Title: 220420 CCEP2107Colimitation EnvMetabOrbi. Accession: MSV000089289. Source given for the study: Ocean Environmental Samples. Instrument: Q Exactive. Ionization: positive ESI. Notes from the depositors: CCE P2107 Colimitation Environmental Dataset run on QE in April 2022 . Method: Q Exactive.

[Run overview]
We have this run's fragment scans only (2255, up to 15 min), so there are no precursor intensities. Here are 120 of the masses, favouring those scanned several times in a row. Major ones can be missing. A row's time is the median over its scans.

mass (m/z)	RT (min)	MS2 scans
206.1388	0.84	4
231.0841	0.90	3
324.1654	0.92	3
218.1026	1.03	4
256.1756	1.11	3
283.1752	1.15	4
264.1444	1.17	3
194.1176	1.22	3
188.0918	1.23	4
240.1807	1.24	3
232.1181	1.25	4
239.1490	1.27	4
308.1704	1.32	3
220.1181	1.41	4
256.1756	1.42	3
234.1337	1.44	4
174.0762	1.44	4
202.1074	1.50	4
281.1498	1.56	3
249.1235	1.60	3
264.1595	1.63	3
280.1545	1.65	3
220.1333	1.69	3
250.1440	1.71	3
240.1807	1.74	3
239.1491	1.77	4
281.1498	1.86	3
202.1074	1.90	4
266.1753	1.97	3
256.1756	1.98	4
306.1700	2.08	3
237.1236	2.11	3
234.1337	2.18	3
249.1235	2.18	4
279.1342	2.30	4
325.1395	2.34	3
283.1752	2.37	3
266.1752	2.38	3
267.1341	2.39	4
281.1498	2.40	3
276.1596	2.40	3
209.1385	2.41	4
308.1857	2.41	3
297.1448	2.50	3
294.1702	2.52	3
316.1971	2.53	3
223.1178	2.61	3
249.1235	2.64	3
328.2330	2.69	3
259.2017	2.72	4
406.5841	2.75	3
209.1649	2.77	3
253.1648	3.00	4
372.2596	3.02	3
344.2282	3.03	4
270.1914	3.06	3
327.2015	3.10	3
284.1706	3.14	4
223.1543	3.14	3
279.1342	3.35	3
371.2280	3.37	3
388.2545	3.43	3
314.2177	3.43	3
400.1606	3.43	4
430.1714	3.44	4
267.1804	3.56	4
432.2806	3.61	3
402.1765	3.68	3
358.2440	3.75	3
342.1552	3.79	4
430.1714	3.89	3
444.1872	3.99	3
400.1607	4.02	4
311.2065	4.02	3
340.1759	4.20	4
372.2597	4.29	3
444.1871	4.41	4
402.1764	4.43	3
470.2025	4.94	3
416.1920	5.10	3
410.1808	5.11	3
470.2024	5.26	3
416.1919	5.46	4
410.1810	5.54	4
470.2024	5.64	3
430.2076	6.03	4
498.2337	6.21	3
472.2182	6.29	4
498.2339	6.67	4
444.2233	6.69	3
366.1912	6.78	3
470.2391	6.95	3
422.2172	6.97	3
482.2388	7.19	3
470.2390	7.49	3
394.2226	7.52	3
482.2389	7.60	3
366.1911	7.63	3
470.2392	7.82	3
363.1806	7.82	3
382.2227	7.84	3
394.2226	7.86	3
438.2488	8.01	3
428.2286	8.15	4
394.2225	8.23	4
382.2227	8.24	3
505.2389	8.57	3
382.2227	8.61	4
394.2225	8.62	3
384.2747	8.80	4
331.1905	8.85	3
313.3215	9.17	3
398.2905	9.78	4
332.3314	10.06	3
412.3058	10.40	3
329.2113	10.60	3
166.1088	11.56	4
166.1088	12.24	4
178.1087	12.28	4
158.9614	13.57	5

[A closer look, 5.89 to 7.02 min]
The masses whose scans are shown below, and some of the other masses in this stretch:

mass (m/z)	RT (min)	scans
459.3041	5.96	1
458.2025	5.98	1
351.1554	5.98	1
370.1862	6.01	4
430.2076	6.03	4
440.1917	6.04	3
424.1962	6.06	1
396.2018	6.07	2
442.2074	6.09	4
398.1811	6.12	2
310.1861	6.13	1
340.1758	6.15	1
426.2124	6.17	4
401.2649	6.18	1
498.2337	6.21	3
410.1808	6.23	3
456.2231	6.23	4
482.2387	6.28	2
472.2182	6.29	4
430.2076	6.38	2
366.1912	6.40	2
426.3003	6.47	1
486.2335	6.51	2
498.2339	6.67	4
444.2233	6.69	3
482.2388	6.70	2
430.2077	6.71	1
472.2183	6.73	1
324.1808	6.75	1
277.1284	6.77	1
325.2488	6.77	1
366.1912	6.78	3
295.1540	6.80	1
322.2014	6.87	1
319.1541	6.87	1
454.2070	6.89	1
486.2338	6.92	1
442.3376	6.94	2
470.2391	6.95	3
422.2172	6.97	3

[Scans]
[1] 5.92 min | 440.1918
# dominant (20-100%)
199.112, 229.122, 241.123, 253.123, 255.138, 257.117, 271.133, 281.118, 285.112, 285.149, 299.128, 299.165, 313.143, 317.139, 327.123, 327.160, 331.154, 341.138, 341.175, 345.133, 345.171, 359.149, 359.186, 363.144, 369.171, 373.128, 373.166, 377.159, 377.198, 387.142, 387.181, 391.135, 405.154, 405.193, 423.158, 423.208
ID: C21H30NO9+; most likely C21H26O9 as [M+NH4]+. No structure assigned.
Peak assignments: 199.112 = C14H15O+; 229.122 = C15H17O2+; 241.123 = C16H17O2+; 255.138 = C17H19O2+; 257.117 = C16H17O3+; 271.133 = C17H19O3+; 281.118 = C18H17O3+; 285.149 = C18H21O3+; 299.128 = C18H19O4+; 299.165 = C19H23O3+; 313.143 = C19H21O4+; 317.139 = C18H21O5+; 327.123 = C19H19O5+; 327.160 = C20H23O4+; 331.154 = C19H23O5+; 341.138 = C20H21O5+; 345.133 = C19H21O6+; 345.171 = C20H25O5+ loss of CH5NO4; 359.149 = C20H23O6+; 363.144 = C19H23O7+ loss of C2H7NO2; 373.128 = C20H21O7+; 377.159 = C20H25O7+ loss of CH5NO2; 405.154 = C21H25O8+ loss of H2O + NH3

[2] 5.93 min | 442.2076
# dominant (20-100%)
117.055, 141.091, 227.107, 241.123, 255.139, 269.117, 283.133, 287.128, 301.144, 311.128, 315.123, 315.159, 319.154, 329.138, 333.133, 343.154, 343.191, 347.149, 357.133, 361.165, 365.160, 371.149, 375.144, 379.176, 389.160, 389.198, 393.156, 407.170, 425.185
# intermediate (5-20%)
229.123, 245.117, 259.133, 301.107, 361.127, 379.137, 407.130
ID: C21H32NO9+; most likely C21H28O9 as [M+NH4]+. No structure assigned.
Peak assignments: 117.055 = C5H9O3+; 141.091 = C8H13O2+; 227.107 = C15H15O2+; 229.123 = C15H17O2+; 241.123 = C16H17O2+; 245.117 = C15H17O3+; 259.133 = C16H19O3+; 283.133 = C18H19O3+; 301.144 = C18H21O4+; 311.128 = C19H19O4+; 315.123 = C18H19O5+; 315.159 = C19H23O4+; 319.154 = C18H23O5+; 329.138 = C19H21O5+; 333.133 = C18H21O6+; 343.154 = C20H23O5+; 347.149 = C19H23O6+; 357.133 = C20H21O6+; 361.165 = C20H25O6+; 365.160 = C19H25O7+ loss of C2H7NO2; 371.149 = C21H23O6+; 375.144 = C20H23O7+; 379.176 = C20H27O7+ loss of CH5NO2; 389.160 = C21H25O7+ loss of 2 H2O + NH3; 407.170 = C21H27O8+ loss of H2O + NH3

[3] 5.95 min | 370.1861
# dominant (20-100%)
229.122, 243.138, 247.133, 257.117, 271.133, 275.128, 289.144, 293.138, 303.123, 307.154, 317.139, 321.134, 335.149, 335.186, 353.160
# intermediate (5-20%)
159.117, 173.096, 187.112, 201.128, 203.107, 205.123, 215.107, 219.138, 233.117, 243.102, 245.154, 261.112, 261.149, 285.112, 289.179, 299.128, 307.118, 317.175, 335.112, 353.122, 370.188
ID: C18H28NO7+; most likely C18H24O7 as [M+NH4]+. No structure assigned.
Peak assignments: 159.117 = C12H15+; 173.096 = C12H13O+; 187.112 = C13H15O+; 201.128 = C14H17O+; 203.107 = C13H15O2+; 205.123 = C13H17O2+; 219.138 = C14H19O2+; 229.122 = C15H17O2+; 233.117 = C14H17O3+; 243.102 = C15H15O3+; 243.138 = C16H19O2+; 245.154 = C16H21O2+; 247.133 = C15H19O3+; 257.117 = C16H17O3+; 261.112 = C15H17O4+; 261.149 = C16H21O3+; 271.133 = C17H19O3+; 275.128 = C16H19O4+; 285.112 = C17H17O4+; 289.144 = C17H21O4+; 293.138 = C16H21O5+ loss of C2H7NO2; 299.128 = C18H19O4+; 303.123 = C17H19O5+; 307.118 = C16H19O6+; 307.154 = C17H23O5+ loss of CH5NO2; 317.139 = C18H21O5+ loss of 2 H2O + NH3; 321.134 = C17H21O6+; 335.149 = C18H23O6+ loss of H2O + NH3; 353.160 = C18H25O7+ loss of NH3; 370.188 = C18H28NO7+ (precursor)

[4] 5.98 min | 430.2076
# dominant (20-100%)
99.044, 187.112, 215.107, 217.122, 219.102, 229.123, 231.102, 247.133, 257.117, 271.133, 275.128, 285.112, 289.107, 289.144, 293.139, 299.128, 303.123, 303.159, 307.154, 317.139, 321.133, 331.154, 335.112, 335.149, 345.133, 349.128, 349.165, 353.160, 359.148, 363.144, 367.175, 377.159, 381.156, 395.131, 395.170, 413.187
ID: C20H32NO9+; most likely C20H28O9 as [M+NH4]+. No structure assigned.
Peak assignments: 99.044 = C5H7O2+; 187.112 = C13H15O+; 215.107 = C14H15O2+; 217.122 = C14H17O2+; 219.102 = C13H15O3+; 229.123 = C15H17O2+; 231.102 = C14H15O3+; 247.133 = C15H19O3+; 271.133 = C17H19O3+; 285.112 = C17H17O4+; 289.144 = C17H21O4+; 293.139 = C16H21O5+; 299.128 = C18H19O4+; 303.123 = C17H19O5+; 303.159 = C18H23O4+; 307.154 = C17H23O5+; 317.139 = C18H21O5+; 321.133 = C17H21O6+; 331.154 = C19H23O5+; 335.112 = C17H19O7+; 335.149 = C18H23O6+; 345.133 = C19H21O6+; 349.128 = C18H21O7+; 349.165 = C19H25O6+; 353.160 = C18H25O7+ loss of C2H7NO2; 359.148 = C20H23O6+; 363.144 = C19H23O7+; 367.175 = C19H27O7+ loss of CH5NO2; 377.159 = C20H25O7+ loss of 2 H2O + NH3; 395.170 = C20H27O8+ loss of H2O + NH3

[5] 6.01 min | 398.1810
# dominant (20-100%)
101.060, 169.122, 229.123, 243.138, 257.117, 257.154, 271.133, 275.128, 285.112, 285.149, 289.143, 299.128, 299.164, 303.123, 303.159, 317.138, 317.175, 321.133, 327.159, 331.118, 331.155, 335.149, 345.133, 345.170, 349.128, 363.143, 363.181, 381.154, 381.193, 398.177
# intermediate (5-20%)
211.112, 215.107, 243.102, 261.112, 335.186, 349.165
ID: C19H28NO8+; most likely C19H24O8 as [M+NH4]+. No structure assigned.
Peak assignments: 101.060 = C5H9O2+; 169.122 = C10H17O2+; 211.112 = C15H15O+; 215.107 = C14H15O2+; 229.123 = C15H17O2+; 243.138 = C16H19O2+; 257.117 = C16H17O3+; 257.154 = C17H21O2+; 261.112 = C15H17O4+; 271.133 = C17H19O3+; 275.128 = C16H19O4+; 285.112 = C17H17O4+; 285.149 = C18H21O3+; 289.143 = C17H21O4+; 299.128 = C18H19O4+; 303.123 = C17H19O5+; 303.159 = C18H23O4+ loss of CH5NO4; 317.138 = C18H21O5+; 321.133 = C17H21O6+ loss of C2H7NO2; 331.118 = C18H19O6+; 335.149 = C18H23O6+ loss of CH5NO2; 345.133 = C19H21O6+ loss of 2 H2O + NH3; 349.128 = C18H21O7+; 363.143 = C19H23O7+ loss of H2O + NH3; 381.154 = C19H25O8+ loss of NH3; 398.177 = C19H28NO8+ (precursor)

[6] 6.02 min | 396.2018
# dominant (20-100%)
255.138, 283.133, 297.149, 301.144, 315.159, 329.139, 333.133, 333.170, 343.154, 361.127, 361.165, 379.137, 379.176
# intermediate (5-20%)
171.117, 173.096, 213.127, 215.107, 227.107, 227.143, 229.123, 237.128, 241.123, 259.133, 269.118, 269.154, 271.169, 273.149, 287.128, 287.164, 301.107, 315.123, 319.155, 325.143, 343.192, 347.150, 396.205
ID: C20H30NO7+; most likely C20H26O7 as [M+NH4]+. No structure assigned.
Peak assignments: 171.117 = C13H15+; 173.096 = C12H13O+; 213.127 = C15H17O+; 215.107 = C14H15O2+; 227.143 = C16H19O+; 229.123 = C15H17O2+; 237.128 = C17H17O+; 255.138 = C17H19O2+; 259.133 = C16H19O3+; 269.118 = C17H17O3+; 269.154 = C18H21O2+; 271.169 = C18H23O2+; 273.149 = C17H21O3+; 283.133 = C18H19O3+; 287.128 = C17H19O4+; 287.164 = C18H23O3+; 297.149 = C19H21O3+; 301.107 = C17H17O5+; 301.144 = C18H21O4+; 315.123 = C18H19O5+; 315.159 = C19H23O4+; 319.155 = C18H23O5+ loss of C2H7NO2; 325.143 = C20H21O4+; 329.139 = C19H21O5+; 333.133 = C18H21O6+; 333.170 = C19H25O5+ loss of CH5NO2; 343.154 = C20H23O5+ loss of 2 H2O + NH3; 347.150 = C19H23O6+; 361.165 = C20H25O6+ loss of H2O + NH3; 379.176 = C20H27O7+ loss of NH3; 396.205 = C20H30NO7+ (precursor)

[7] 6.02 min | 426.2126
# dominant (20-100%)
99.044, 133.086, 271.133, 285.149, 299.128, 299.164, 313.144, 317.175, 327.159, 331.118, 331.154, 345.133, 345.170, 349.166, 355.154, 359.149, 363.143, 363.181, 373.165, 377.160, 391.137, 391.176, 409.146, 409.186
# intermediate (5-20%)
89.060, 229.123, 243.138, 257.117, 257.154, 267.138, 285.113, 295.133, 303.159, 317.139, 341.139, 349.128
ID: C21H32NO8+; most likely C21H28O8 as [M+NH4]+. No structure assigned.
Peak assignments: 89.060 = C4H9O2+; 99.044 = C5H7O2+; 133.086 = C6H13O3+; 229.123 = C15H17O2+; 243.138 = C16H19O2+; 257.154 = C17H21O2+; 267.138 = C18H19O2+; 285.149 = C18H21O3+; 295.133 = C19H19O3+; 299.128 = C18H19O4+; 299.164 = C19H23O3+; 303.159 = C18H23O4+; 313.144 = C19H21O4+; 317.139 = C18H21O5+; 317.175 = C19H25O4+; 327.159 = C20H23O4+; 331.118 = C18H19O6+; 331.154 = C19H23O5+; 341.139 = C20H21O5+; 345.133 = C19H21O6+; 345.170 = C20H25O5+; 349.128 = C18H21O7+; 349.166 = C19H25O6+ loss of C2H7NO2; 355.154 = C21H23O5+; 359.149 = C20H23O6+; 363.143 = C19H23O7+; 363.181 = C20H27O6+ loss of CH5NO2; 373.165 = C21H25O6+ loss of 2 H2O + NH3; 377.160 = C20H25O7+; 391.176 = C21H27O7+ loss of H2O + NH3; 409.186 = C21H29O8+ loss of NH3

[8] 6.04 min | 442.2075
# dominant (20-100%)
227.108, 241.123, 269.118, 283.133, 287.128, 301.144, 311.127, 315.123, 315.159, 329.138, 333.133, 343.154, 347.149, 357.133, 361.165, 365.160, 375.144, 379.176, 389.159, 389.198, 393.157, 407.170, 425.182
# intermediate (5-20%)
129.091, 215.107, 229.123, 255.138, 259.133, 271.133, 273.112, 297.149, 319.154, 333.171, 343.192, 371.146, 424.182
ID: C21H32NO9+; most likely C21H28O9 as [M+NH4]+. No structure assigned.
Peak assignments: 129.091 = C7H13O2+; 215.107 = C14H15O2+; 227.108 = C15H15O2+; 229.123 = C15H17O2+; 241.123 = C16H17O2+; 259.133 = C16H19O3+; 283.133 = C18H19O3+; 297.149 = C19H21O3+; 301.144 = C18H21O4+; 311.127 = C19H19O4+; 315.123 = C18H19O5+; 315.159 = C19H23O4+; 319.154 = C18H23O5+; 329.138 = C19H21O5+; 333.133 = C18H21O6+; 333.171 = C19H25O5+; 343.154 = C20H23O5+; 347.149 = C19H23O6+; 357.133 = C20H21O6+; 361.165 = C20H25O6+; 365.160 = C19H25O7+ loss of C2H7NO2; 375.144 = C20H23O7+; 379.176 = C20H27O7+ loss of CH5NO2; 389.159 = C21H25O7+ loss of 2 H2O + NH3; 407.170 = C21H27O8+ loss of H2O + NH3; 425.182 = C21H29O9+ loss of NH3

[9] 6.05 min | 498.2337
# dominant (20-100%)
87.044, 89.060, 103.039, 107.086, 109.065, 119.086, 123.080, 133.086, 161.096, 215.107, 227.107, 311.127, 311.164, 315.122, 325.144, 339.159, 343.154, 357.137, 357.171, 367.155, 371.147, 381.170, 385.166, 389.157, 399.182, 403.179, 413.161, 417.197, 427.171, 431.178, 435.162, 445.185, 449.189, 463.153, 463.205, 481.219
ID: C24H36NO10+; most likely C24H32O10 as [M+NH4]+. No structure assigned.
Peak assignments: 87.044 = C4H7O2+; 89.060 = C4H9O2+; 103.039 = C4H7O3+; 107.086 = C8H11+; 109.065 = C7H9O+; 119.086 = C9H11+; 123.080 = C8H11O+; 133.086 = C6H13O3+; 161.096 = C11H13O+; 215.107 = C14H15O2+; 227.107 = C15H15O2+; 339.159 = C21H23O4+; 357.171 = C21H25O5+; 367.155 = C22H23O5+; 381.170 = C23H25O5+; 385.166 = C22H25O6+; 413.161 = C23H25O7+; 445.185 = C24H29O8+ loss of 2 H2O + NH3

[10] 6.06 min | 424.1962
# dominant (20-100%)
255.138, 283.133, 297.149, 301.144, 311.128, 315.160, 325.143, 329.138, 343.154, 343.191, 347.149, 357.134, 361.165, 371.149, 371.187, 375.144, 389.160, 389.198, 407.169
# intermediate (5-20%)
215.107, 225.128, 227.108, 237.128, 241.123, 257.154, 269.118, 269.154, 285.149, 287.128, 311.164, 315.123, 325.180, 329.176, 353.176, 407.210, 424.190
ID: C21H30NO8+; most likely C21H26O8 as [M+NH4]+. No structure assigned.
Peak assignments: 215.107 = C14H15O2+; 225.128 = C16H17O+; 227.108 = C15H15O2+; 241.123 = C16H17O2+; 255.138 = C17H19O2+; 257.154 = C17H21O2+; 269.154 = C18H21O2+; 283.133 = C18H19O3+; 285.149 = C18H21O3+; 287.128 = C17H19O4+; 297.149 = C19H21O3+; 301.144 = C18H21O4+; 311.128 = C19H19O4+; 311.164 = C20H23O3+; 315.123 = C18H19O5+; 315.160 = C19H23O4+; 325.143 = C20H21O4+; 329.138 = C19H21O5+; 329.176 = C20H25O4+ loss of CH5NO4; 343.154 = C20H23O5+; 347.149 = C19H23O6+ loss of C2H7NO2; 357.134 = C20H21O6+; 361.165 = C20H25O6+ loss of CH5NO2; 371.149 = C21H23O6+ loss of 2 H2O + NH3; 375.144 = C20H23O7+; 389.160 = C21H25O7+ loss of H2O + NH3; 407.169 = C21H27O8+ loss of NH3

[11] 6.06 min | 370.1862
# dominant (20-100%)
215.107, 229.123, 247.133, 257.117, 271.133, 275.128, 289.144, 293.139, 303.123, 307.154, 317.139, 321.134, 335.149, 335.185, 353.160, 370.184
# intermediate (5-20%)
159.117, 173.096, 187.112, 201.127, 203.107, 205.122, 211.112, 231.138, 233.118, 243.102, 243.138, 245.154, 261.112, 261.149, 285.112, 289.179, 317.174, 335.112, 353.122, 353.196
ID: C18H28NO7+; most likely C18H24O7 as [M+NH4]+. No structure assigned.
Peak assignments: 159.117 = C12H15+; 173.096 = C12H13O+; 187.112 = C13H15O+; 201.127 = C14H17O+; 203.107 = C13H15O2+; 205.122 = C13H17O2+; 211.112 = C15H15O+; 229.123 = C15H17O2+; 231.138 = C15H19O2+; 233.118 = C14H17O3+; 243.102 = C15H15O3+; 243.138 = C16H19O2+; 245.154 = C16H21O2+; 247.133 = C15H19O3+; 257.117 = C16H17O3+; 261.112 = C15H17O4+; 261.149 = C16H21O3+; 271.133 = C17H19O3+; 275.128 = C16H19O4+; 285.112 = C17H17O4+; 289.144 = C17H21O4+; 293.139 = C16H21O5+ loss of C2H7NO2; 303.123 = C17H19O5+; 307.154 = C17H23O5+ loss of CH5NO2; 317.139 = C18H21O5+ loss of 2 H2O + NH3; 321.134 = C17H21O6+; 335.149 = C18H23O6+ loss of H2O + NH3; 353.160 = C18H25O7+ loss of NH3; 370.184 = C18H28NO7+ (precursor)

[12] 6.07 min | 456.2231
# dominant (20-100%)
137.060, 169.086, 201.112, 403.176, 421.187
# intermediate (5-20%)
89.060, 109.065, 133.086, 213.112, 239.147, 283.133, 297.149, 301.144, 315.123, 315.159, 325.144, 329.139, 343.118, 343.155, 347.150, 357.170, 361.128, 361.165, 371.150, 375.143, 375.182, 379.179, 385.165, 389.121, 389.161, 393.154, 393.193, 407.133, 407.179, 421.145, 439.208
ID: C22H34NO9+; most likely C22H30O9 as [M+NH4]+. No structure assigned.
Peak assignments: 89.060 = C4H9O2+; 109.065 = C7H9O+; 133.086 = C6H13O3+; 137.060 = C8H9O2+; 169.086 = C9H13O3+; 201.112 = C10H17O4+; 213.112 = C11H17O4+; 297.149 = C19H21O3+; 315.159 = C19H23O4+; 325.144 = C20H21O4+; 329.139 = C19H21O5+; 343.118 = C19H19O6+; 343.155 = C20H23O5+; 347.150 = C19H23O6+; 357.170 = C21H25O5+; 361.128 = C19H21O7+; 361.165 = C20H25O6+; 371.150 = C21H23O6+; 375.182 = C21H27O6+; 385.165 = C22H25O6+; 389.161 = C21H25O7+; 393.154 = C20H25O8+; 403.176 = C22H27O7+ loss of 2 H2O + NH3; 421.187 = C22H29O8+ loss of H2O + NH3

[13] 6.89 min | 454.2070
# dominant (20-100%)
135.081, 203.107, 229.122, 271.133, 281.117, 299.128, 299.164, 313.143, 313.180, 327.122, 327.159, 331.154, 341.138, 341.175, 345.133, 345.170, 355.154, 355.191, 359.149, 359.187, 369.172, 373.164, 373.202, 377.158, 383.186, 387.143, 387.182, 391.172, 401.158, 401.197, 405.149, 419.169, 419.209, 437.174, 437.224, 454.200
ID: C22H32NO9+; most likely C22H28O9 as [M+NH4]+. No structure assigned.
Peak assignments: 135.081 = C9H11O+; 203.107 = C13H15O2+; 229.122 = C15H17O2+; 271.133 = C17H19O3+; 299.164 = C19H23O3+; 313.143 = C19H21O4+; 313.180 = C20H25O3+; 327.122 = C19H19O5+; 327.159 = C20H23O4+; 331.154 = C19H23O5+; 341.138 = C20H21O5+; 341.175 = C21H25O4+; 345.133 = C19H21O6+; 345.170 = C20H25O5+; 355.154 = C21H23O5+; 359.149 = C20H23O6+; 359.187 = C21H27O5+ loss of CH5NO4; 373.164 = C21H25O6+

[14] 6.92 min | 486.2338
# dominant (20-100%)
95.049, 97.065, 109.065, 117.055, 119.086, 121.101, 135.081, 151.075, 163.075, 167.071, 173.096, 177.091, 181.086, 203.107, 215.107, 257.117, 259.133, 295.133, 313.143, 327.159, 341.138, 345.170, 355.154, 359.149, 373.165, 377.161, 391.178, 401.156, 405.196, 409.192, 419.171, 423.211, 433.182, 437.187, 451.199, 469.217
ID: Ion formula C23H36NO10+; adduct and structure open.
Peak assignments: 95.049 = C6H7O+; 97.065 = C6H9O+; 109.065 = C7H9O+; 117.055 = C5H9O3+; 119.086 = C9H11+; 121.101 = C9H13+; 135.081 = C9H11O+; 151.075 = C9H11O2+; 163.075 = C10H11O2+; 167.071 = C9H11O3+; 173.096 = C12H13O+; 177.091 = C11H13O2+; 181.086 = C10H13O3+; 203.107 = C13H15O2+; 215.107 = C14H15O2+; 257.117 = C16H17O3+; 259.133 = C16H19O3+; 327.159 = C20H23O4+; 345.170 = C20H25O5+; 355.154 = C21H23O5+; 359.149 = C20H23O6+; 373.165 = C21H25O6+; 377.161 = C20H25O7+; 419.171 = C22H27O8+

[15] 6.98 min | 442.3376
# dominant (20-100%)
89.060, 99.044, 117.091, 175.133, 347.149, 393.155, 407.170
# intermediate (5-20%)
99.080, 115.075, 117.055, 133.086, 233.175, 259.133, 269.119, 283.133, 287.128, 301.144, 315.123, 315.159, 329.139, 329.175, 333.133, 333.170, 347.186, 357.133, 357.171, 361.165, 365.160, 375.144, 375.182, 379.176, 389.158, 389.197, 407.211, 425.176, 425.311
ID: Ion formula C21H48NO8+; adduct and structure open. This scan alone may not settle the call. Some main peaks are unassigned, so the spectrum may be mixed.

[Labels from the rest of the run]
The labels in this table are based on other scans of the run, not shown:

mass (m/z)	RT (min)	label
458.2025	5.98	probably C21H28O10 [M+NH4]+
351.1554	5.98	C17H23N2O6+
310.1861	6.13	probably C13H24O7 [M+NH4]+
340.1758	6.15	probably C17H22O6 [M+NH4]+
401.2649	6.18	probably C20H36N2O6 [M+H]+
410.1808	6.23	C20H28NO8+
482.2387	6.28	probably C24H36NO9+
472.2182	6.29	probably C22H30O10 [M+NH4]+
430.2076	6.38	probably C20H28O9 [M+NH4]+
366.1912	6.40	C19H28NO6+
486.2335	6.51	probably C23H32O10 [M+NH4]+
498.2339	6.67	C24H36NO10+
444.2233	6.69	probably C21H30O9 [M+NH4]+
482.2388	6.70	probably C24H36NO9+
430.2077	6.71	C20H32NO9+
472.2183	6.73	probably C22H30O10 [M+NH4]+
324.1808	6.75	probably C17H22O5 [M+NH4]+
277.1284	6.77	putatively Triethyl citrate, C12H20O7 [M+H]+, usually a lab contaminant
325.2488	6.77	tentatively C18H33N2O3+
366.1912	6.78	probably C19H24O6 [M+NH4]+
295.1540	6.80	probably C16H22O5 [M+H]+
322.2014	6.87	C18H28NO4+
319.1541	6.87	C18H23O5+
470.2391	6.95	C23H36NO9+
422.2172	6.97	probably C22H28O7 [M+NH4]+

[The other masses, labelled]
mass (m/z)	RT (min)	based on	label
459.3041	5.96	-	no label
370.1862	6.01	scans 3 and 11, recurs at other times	probably C18H24O7 [M+NH4]+ (perhaps background, or a peak's tail)
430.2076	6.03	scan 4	probably C20H28O9 [M+NH4]+
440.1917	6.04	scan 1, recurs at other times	probably C21H26O9 [M+NH4]+ (perhaps background, or a peak's tail)
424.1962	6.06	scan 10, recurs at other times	probably C21H26O8 [M+NH4]+ (perhaps background, or a peak's tail)
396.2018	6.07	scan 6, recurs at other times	probably C20H26O7 [M+NH4]+ (perhaps background, or a peak's tail)
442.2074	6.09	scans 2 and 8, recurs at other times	probably C21H28O9 [M+NH4]+ (perhaps background, or a peak's tail)
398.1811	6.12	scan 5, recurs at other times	probably C19H24O8 [M+NH4]+ (perhaps background, or a peak's tail)
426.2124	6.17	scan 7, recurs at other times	probably C21H28O8 [M+NH4]+ (perhaps background, or a peak's tail)
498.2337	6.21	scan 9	probably C24H32O10 [M+NH4]+
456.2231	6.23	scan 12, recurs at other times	probably C22H30O9 [M+NH4]+ (perhaps background, or a peak's tail)
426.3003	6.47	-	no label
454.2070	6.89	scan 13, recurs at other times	probably C22H28O9 [M+NH4]+ (perhaps background, or a peak's tail)
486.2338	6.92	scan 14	C23H36NO10+
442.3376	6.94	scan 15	probably C21H48NO8+ (the spectrum may be mixed)